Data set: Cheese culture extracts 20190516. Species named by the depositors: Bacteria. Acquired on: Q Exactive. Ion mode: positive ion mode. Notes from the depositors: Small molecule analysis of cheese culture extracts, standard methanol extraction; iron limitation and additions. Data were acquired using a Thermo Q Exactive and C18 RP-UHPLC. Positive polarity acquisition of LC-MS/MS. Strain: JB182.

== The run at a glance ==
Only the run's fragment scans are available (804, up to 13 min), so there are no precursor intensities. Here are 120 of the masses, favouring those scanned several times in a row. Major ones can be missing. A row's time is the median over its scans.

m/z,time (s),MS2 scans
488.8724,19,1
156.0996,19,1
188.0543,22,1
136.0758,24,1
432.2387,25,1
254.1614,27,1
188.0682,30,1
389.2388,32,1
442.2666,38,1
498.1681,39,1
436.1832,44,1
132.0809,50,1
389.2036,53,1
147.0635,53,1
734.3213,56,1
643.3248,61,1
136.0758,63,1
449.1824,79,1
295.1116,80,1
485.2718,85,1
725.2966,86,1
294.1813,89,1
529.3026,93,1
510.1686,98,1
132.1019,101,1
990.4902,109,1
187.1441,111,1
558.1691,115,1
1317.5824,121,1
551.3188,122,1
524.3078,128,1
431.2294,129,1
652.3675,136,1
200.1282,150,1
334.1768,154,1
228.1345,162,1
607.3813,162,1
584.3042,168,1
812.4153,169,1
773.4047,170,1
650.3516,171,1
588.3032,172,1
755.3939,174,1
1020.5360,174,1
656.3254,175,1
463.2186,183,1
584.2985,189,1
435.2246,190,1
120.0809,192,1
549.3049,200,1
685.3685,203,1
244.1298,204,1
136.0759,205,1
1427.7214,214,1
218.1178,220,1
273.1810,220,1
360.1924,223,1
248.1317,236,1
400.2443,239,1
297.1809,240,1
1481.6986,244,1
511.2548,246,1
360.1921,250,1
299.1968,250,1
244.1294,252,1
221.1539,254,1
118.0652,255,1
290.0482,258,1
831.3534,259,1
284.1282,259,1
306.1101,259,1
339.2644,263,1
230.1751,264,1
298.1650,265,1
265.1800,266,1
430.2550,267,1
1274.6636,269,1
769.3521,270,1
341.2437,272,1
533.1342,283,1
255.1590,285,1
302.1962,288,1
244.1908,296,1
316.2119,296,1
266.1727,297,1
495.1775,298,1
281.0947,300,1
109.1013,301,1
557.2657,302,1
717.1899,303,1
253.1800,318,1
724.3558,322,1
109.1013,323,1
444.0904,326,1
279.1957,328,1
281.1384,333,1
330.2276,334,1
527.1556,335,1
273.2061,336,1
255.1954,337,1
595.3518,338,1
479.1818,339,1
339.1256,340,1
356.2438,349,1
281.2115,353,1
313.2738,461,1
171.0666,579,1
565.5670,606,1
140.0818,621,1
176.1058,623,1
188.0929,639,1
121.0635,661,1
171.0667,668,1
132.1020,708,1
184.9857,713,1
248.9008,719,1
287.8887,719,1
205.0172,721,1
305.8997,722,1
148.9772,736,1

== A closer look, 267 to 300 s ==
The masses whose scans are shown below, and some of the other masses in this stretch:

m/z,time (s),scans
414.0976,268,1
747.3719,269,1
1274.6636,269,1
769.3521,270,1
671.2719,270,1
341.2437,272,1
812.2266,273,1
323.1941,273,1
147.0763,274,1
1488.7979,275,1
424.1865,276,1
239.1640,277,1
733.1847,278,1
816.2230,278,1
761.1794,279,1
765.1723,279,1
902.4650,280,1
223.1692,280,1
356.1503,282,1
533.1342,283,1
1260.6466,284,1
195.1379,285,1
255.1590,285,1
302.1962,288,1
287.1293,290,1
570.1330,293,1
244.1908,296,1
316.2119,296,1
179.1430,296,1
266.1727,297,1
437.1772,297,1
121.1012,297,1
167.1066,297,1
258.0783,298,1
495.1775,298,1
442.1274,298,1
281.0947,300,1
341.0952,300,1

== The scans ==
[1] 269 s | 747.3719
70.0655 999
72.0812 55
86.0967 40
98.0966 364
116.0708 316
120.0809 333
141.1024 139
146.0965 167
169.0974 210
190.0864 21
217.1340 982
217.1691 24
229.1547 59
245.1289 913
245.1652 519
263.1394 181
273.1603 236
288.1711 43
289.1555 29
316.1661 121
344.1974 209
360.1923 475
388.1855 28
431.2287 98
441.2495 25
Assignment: Best ion formula, uncertain: C39H51N6O9+.
Assigned peaks:
  m/z 360.1923 C19H26N3O4+
  m/z 344.1974 C19H26N3O3+
  m/z 316.1661 C17H22N3O3+
  m/z 288.1711 C16H22N3O2+
  m/z 273.1603 C16H21N2O2+
  m/z 263.1394 C14H19N2O3+
  m/z 245.1652 C15H21N2O+
  m/z 245.1289 C14H17N2O2+
  m/z 229.1547 C11H21N2O3+
  m/z 217.1340 C13H17N2O+
  m/z 169.0974 C8H13N2O2+
  m/z 146.0965 C10H12N+
  m/z 141.1024 C7H13N2O+
  m/z 120.0809 C8H10N+
  m/z 116.0708 C5H10NO2+
  m/z 98.0966 C6H12N+
  m/z 86.0967 C5H12N+
  m/z 72.0812 C4H10N+
  m/z 70.0655 C4H8N+

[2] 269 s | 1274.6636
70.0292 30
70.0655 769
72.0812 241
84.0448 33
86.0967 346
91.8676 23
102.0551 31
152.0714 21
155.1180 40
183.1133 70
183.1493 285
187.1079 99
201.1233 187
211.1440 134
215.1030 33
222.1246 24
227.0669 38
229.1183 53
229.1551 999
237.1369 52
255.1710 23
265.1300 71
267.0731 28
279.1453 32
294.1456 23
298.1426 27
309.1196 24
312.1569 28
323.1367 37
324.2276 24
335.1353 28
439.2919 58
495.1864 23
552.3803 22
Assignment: Fragments with one fitting formula: 86.0967 C5H12N+, 72.0812 C4H10N+, 70.0655 C4H8N+. No formula scored well. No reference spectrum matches.

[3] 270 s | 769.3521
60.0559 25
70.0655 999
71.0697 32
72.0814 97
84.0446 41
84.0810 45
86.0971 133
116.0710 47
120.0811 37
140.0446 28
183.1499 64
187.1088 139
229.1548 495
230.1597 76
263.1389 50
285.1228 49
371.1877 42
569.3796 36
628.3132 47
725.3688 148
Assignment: Best ion formula, uncertain: C39H50N6NaO9+. This ion alone may not settle the call.
Assigned peaks:
  m/z 263.1389 C14H19N2O3+
  m/z 229.1548 C11H21N2O3+
  m/z 183.1499 C10H19N2O+
  m/z 116.0710 C5H10NO2+
  m/z 86.0971 C5H12N+
  m/z 84.0810 C5H10N+
  m/z 84.0446 C4H6NO+
  m/z 72.0814 C4H10N+
  m/z 70.0655 C4H8N+

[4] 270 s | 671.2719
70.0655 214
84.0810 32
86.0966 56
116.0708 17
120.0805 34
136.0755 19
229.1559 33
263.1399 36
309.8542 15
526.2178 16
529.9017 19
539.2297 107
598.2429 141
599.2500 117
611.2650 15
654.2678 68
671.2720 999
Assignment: Mass differences fit C5H8O4 to 539.2297. Fragments with one fitting formula: 136.0755 C8H10NO+, 120.0805 C8H10N+, 116.0708 C5H10NO2+, 86.0966 C5H12N+, 84.0810 C5H10N+, 70.0655 C4H8N+. Tentative formulas, best first: C36H39N4O9+, score 0.15. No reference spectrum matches.

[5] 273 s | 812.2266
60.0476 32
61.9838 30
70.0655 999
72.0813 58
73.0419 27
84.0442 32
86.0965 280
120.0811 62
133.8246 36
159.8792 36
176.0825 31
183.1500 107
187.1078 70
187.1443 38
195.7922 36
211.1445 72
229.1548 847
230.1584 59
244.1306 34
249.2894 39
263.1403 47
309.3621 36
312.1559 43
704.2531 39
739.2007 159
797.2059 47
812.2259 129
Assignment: Fragments with one fitting formula: 120.0811 C8H10N+, 86.0965 C5H12N+, 72.0813 C4H10N+, 70.0655 C4H8N+. No formula scored well. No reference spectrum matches.

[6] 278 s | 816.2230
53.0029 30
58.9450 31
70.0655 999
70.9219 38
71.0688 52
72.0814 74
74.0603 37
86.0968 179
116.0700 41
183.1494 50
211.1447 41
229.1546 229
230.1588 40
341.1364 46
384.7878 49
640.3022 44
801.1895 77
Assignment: Fragments with one fitting formula: 86.0968 C5H12N+, 72.0814 C4H10N+, 70.0655 C4H8N+. No formula scored well. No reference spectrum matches.

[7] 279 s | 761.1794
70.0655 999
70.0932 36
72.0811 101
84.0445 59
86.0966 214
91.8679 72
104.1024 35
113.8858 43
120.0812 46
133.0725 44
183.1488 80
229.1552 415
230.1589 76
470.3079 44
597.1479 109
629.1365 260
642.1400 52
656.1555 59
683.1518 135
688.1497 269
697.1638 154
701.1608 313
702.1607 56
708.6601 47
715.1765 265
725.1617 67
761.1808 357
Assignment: Mass differences fit CH2O2 + H2O to 697.1638, C5H8O4 to 629.1365. Fragments with one fitting formula: 86.0966 C5H12N+, 84.0445 C4H6NO+, 72.0811 C4H10N+, 70.0655 C4H8N+. No formula scored well. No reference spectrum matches.

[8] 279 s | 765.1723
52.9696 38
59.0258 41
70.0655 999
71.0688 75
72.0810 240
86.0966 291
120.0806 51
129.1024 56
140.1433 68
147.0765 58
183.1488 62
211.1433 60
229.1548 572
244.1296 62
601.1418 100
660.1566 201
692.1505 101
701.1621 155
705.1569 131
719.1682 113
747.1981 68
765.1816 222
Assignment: Mass differences fit CH2O2 to 719.1682. Fragments with one fitting formula: 147.0765 C5H11N2O3+, 140.1433 C9H18N+, 129.1024 C6H13N2O+, 120.0806 C8H10N+, 86.0966 C5H12N+, 72.0810 C4H10N+, 70.0655 C4H8N+. No formula scored well. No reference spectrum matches.

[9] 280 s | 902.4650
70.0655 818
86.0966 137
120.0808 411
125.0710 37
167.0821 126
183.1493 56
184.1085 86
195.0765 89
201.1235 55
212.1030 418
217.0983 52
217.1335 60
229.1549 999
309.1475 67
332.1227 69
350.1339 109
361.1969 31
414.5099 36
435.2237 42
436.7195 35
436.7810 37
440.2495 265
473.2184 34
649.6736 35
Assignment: [M+H]+ of C42H63N9O13; a weak lead is CCC(C)C(NC(=O)C1CCCN1C(=O)C(CC(N)=O)NC(=O)C1CCCN1C(=O)C(NC(=O)C(CC(=O)O)NC(=O)C(CO)NC(=O)C(N)Cc1ccccc1)C(C)CC)C(=O)O or something close to it. Likely class: Peptidomimetics.
Assigned peaks:
  m/z 332.1227 C12H14N9O3+
  m/z 229.1549 C11H21N2O3+
  m/z 217.1335 C13H17N2O+
  m/z 217.0983 C12H13N2O2+
  m/z 212.1030 C9H14N3O3+
  m/z 201.1235 C9H17N2O3+
  m/z 195.0765 C9H11N2O3+
  m/z 184.1085 C8H14N3O2+
  m/z 183.1493 C10H19N2O+
  m/z 167.0821 C8H11N2O2+
  m/z 120.0808 C8H10N+
  m/z 86.0966 C5H12N+
  m/z 70.0655 C4H8N+
Possible structures for C42H63N9O13 [M+H]+ (probability):
  CCC(C)C(NC(=O)C1CCCN1C(=O)C(CC(N)=O)NC(=O)C1CCCN1C(=O)C(NC(=O)C(CC(=O)O)NC(=O)C(CO)NC(=O)C(N)Cc1ccccc1)C(C)CC)C(=O)O (0.28)
  CCC(C)C(NC(=O)C(CC(=O)O)NC(=O)C(CO)NC(=O)C(N)Cc1ccccc1)C(=O)N1CCCC1C(=O)NC(CC(N)=O)C(=O)N1CCCC1C(=O)NC(CC(C)C)C(=O)O (in silico) (0.03)
  something else (0.69)

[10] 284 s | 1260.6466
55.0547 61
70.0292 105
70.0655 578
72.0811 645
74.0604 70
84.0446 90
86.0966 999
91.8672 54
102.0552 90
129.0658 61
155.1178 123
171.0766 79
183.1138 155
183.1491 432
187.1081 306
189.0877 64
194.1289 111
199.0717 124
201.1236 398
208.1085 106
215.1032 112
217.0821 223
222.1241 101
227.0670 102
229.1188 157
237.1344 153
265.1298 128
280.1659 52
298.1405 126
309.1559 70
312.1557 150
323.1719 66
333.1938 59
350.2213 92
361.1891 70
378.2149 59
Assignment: Fragments with one fitting formula: 171.0766 C7H11N2O3+, 155.1178 C8H15N2O+, 129.0658 C5H9N2O2+, 102.0552 C4H8NO2+, 86.0966 C5H12N+, 84.0446 C4H6NO+, 74.0604 C3H8NO+, 72.0811 C4H10N+, 70.0655 C4H8N+, 70.0292 C3H4NO+, 55.0547 C4H7+. No formula scored well. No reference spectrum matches.

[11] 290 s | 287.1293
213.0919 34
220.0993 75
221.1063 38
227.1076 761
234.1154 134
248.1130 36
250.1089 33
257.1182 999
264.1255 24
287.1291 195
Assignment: Mass differences fit CH2O to 257.1182, C2H4O2 to 227.1076. No formula scored well. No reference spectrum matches.

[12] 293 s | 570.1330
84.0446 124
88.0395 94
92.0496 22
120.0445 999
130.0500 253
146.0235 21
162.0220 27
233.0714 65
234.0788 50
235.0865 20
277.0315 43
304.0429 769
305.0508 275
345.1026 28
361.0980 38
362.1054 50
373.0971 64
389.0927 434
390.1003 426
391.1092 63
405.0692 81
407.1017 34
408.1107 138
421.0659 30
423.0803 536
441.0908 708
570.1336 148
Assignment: Mass differences fit C5H7NO3 to 441.0908. Fragments with one fitting formula: 130.0500 C5H8NO3+, 88.0395 C3H6NO2+, 84.0446 C4H6NO+. Tentative formulas, best first: C19H29N3O15P+, score 0.12. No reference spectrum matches.

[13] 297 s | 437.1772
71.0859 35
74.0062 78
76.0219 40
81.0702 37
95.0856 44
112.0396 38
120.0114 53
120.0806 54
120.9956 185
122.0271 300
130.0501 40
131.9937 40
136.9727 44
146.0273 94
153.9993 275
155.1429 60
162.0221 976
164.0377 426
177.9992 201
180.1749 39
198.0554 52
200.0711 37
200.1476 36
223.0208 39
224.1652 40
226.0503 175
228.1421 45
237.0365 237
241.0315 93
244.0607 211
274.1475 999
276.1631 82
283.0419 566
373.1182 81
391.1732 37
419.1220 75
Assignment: Likely formula C18H32N2O6S2 ([M+H]+, ion C18H33N2O6S2+). Likely class: Carboxylic acids and derivatives.
Assigned peaks:
  m/z 283.0419 C8H15N2O5S2+ (C10H18O lost)
  m/z 276.1631 C13H26NO3S+ (C5H7NO3S lost)
  m/z 274.1475 C13H24NO3S+ (C5H9NO3S lost)
  m/z 241.0315 C6H13N2O4S2+ (C12H20O2 lost)
  m/z 228.1421 C12H22NOS+
  m/z 226.0503 C13H8NO3+
  m/z 224.1652 C13H22NO2+
  m/z 198.0554 C12H8NO2+
  m/z 177.9992 C5H8NO2S2+
  m/z 164.0377 C5H10NO3S+
  m/z 162.0221 C5H8NO3S+
  m/z 155.1429 C10H19O+
  m/z 153.9993 C3H8NO2S2+
  m/z 146.0273 C5H8NO2S+
  m/z 136.9727 C3H5O2S2+
  m/z 122.0271 C3H8NO2S+
  m/z 120.9956 C3H5O3S+
  m/z 120.0806 C8H10N+
  m/z 120.0114 C3H6NO2S+
  m/z 95.0856 C7H11+
  m/z 74.0062 C2H4NS+
Possible structures for C18H32N2O6S2 [M+H]+ (probability):
  CCCCCCCCCC(=O)NC(CSSCC(NC(C)=O)C(=O)O)C(=O)O (in silico) (0.23)
  something else (0.77)

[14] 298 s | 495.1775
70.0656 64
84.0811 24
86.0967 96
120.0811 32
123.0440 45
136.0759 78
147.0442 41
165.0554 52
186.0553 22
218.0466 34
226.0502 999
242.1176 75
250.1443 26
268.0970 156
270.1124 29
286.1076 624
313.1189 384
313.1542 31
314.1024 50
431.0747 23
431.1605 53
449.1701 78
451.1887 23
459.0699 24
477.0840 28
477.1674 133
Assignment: Mass differences fit H2O to 477.1674. Tentative formulas, best first: C26H27N2O8+, score 0.62. If C26H27N2O8+: assigned ions: 477.1674 C26H25N2O7+, 449.1701 C25H25N2O6+, 431.1605 C25H23N2O5+, 314.1024 C17H16NO5+, 313.1189 C17H17N2O4+, 286.1076 C16H16NO4+, 268.0970 C16H14NO3+, 242.1176 C15H16NO2+, 226.0502 C13H8NO3+, 165.0554 C9H9O3+, 147.0442 C9H7O2+, 136.0759 C8H10NO+, 123.0440 C7H7O2+, 86.0967 C5H12N+, 70.0656 C4H8N+. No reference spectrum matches.

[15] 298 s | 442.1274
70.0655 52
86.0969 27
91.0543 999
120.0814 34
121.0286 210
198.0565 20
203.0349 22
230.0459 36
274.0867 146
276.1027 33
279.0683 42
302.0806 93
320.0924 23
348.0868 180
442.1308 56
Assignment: Tentative formulas, best first: C18H24N3O8S+, score 0.57; C26H20NO6+, score 0.14. Top candidate: [M+H]+ of C18H23N3O8S. If C18H24N3O8S+: assigned product ions: 348.0868 C12H18N3O7S+, 302.0806 C11H16N3O5S+, 279.0683 C14H15O4S+, 274.0867 C10H16N3O4S+, 121.0286 C7H5O2+, 91.0543 C7H7+, 70.0655 C4H8N+. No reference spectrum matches.

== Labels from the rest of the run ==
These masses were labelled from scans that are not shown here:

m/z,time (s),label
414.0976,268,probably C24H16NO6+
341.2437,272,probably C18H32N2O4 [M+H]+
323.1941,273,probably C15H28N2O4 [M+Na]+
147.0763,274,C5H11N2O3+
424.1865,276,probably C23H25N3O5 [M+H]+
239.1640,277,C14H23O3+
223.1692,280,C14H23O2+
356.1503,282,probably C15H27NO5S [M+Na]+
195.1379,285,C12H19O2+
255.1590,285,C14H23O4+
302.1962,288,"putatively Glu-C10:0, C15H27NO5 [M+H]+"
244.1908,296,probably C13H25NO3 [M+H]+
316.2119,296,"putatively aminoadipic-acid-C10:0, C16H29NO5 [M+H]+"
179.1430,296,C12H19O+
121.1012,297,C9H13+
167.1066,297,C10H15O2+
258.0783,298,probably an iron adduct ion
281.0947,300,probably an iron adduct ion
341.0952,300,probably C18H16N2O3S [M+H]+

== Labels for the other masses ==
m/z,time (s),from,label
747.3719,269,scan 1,tentatively C39H51N6O9+
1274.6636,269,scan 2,unlabelled
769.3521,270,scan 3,tentatively C39H50N6NaO9+
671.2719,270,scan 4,unlabelled
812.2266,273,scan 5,unlabelled
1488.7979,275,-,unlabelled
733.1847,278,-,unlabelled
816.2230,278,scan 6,unlabelled
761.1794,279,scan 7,unlabelled
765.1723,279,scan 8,unlabelled
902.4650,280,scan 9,"tentatively CCC(C)C(NC(=O)C1CCCN1C(=O)C(CC(N)=O)NC(=O)C1CCCN1C(=O)C(NC(=O)C(CC(=O)O)NC(=O)C(CO)NC(=O)C(N)Cc1ccccc1)C(C)CC)C(=O)O or an isomer, C42H63N9O13 [M+H]+"
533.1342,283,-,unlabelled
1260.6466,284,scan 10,unlabelled
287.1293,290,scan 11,unlabelled
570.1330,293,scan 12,unlabelled
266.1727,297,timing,probably [M+Na]+ of the molecule that gives 244.1908 (C13H25NO3)
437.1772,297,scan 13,probably C18H32N2O6S2 [M+H]+
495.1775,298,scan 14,unlabelled
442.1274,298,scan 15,unlabelled

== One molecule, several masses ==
- At 296 s, 2 masses probably come from one molecule, C13H25NO3: 244.1908 [M+H]+ and 266.1727 [M+Na]+.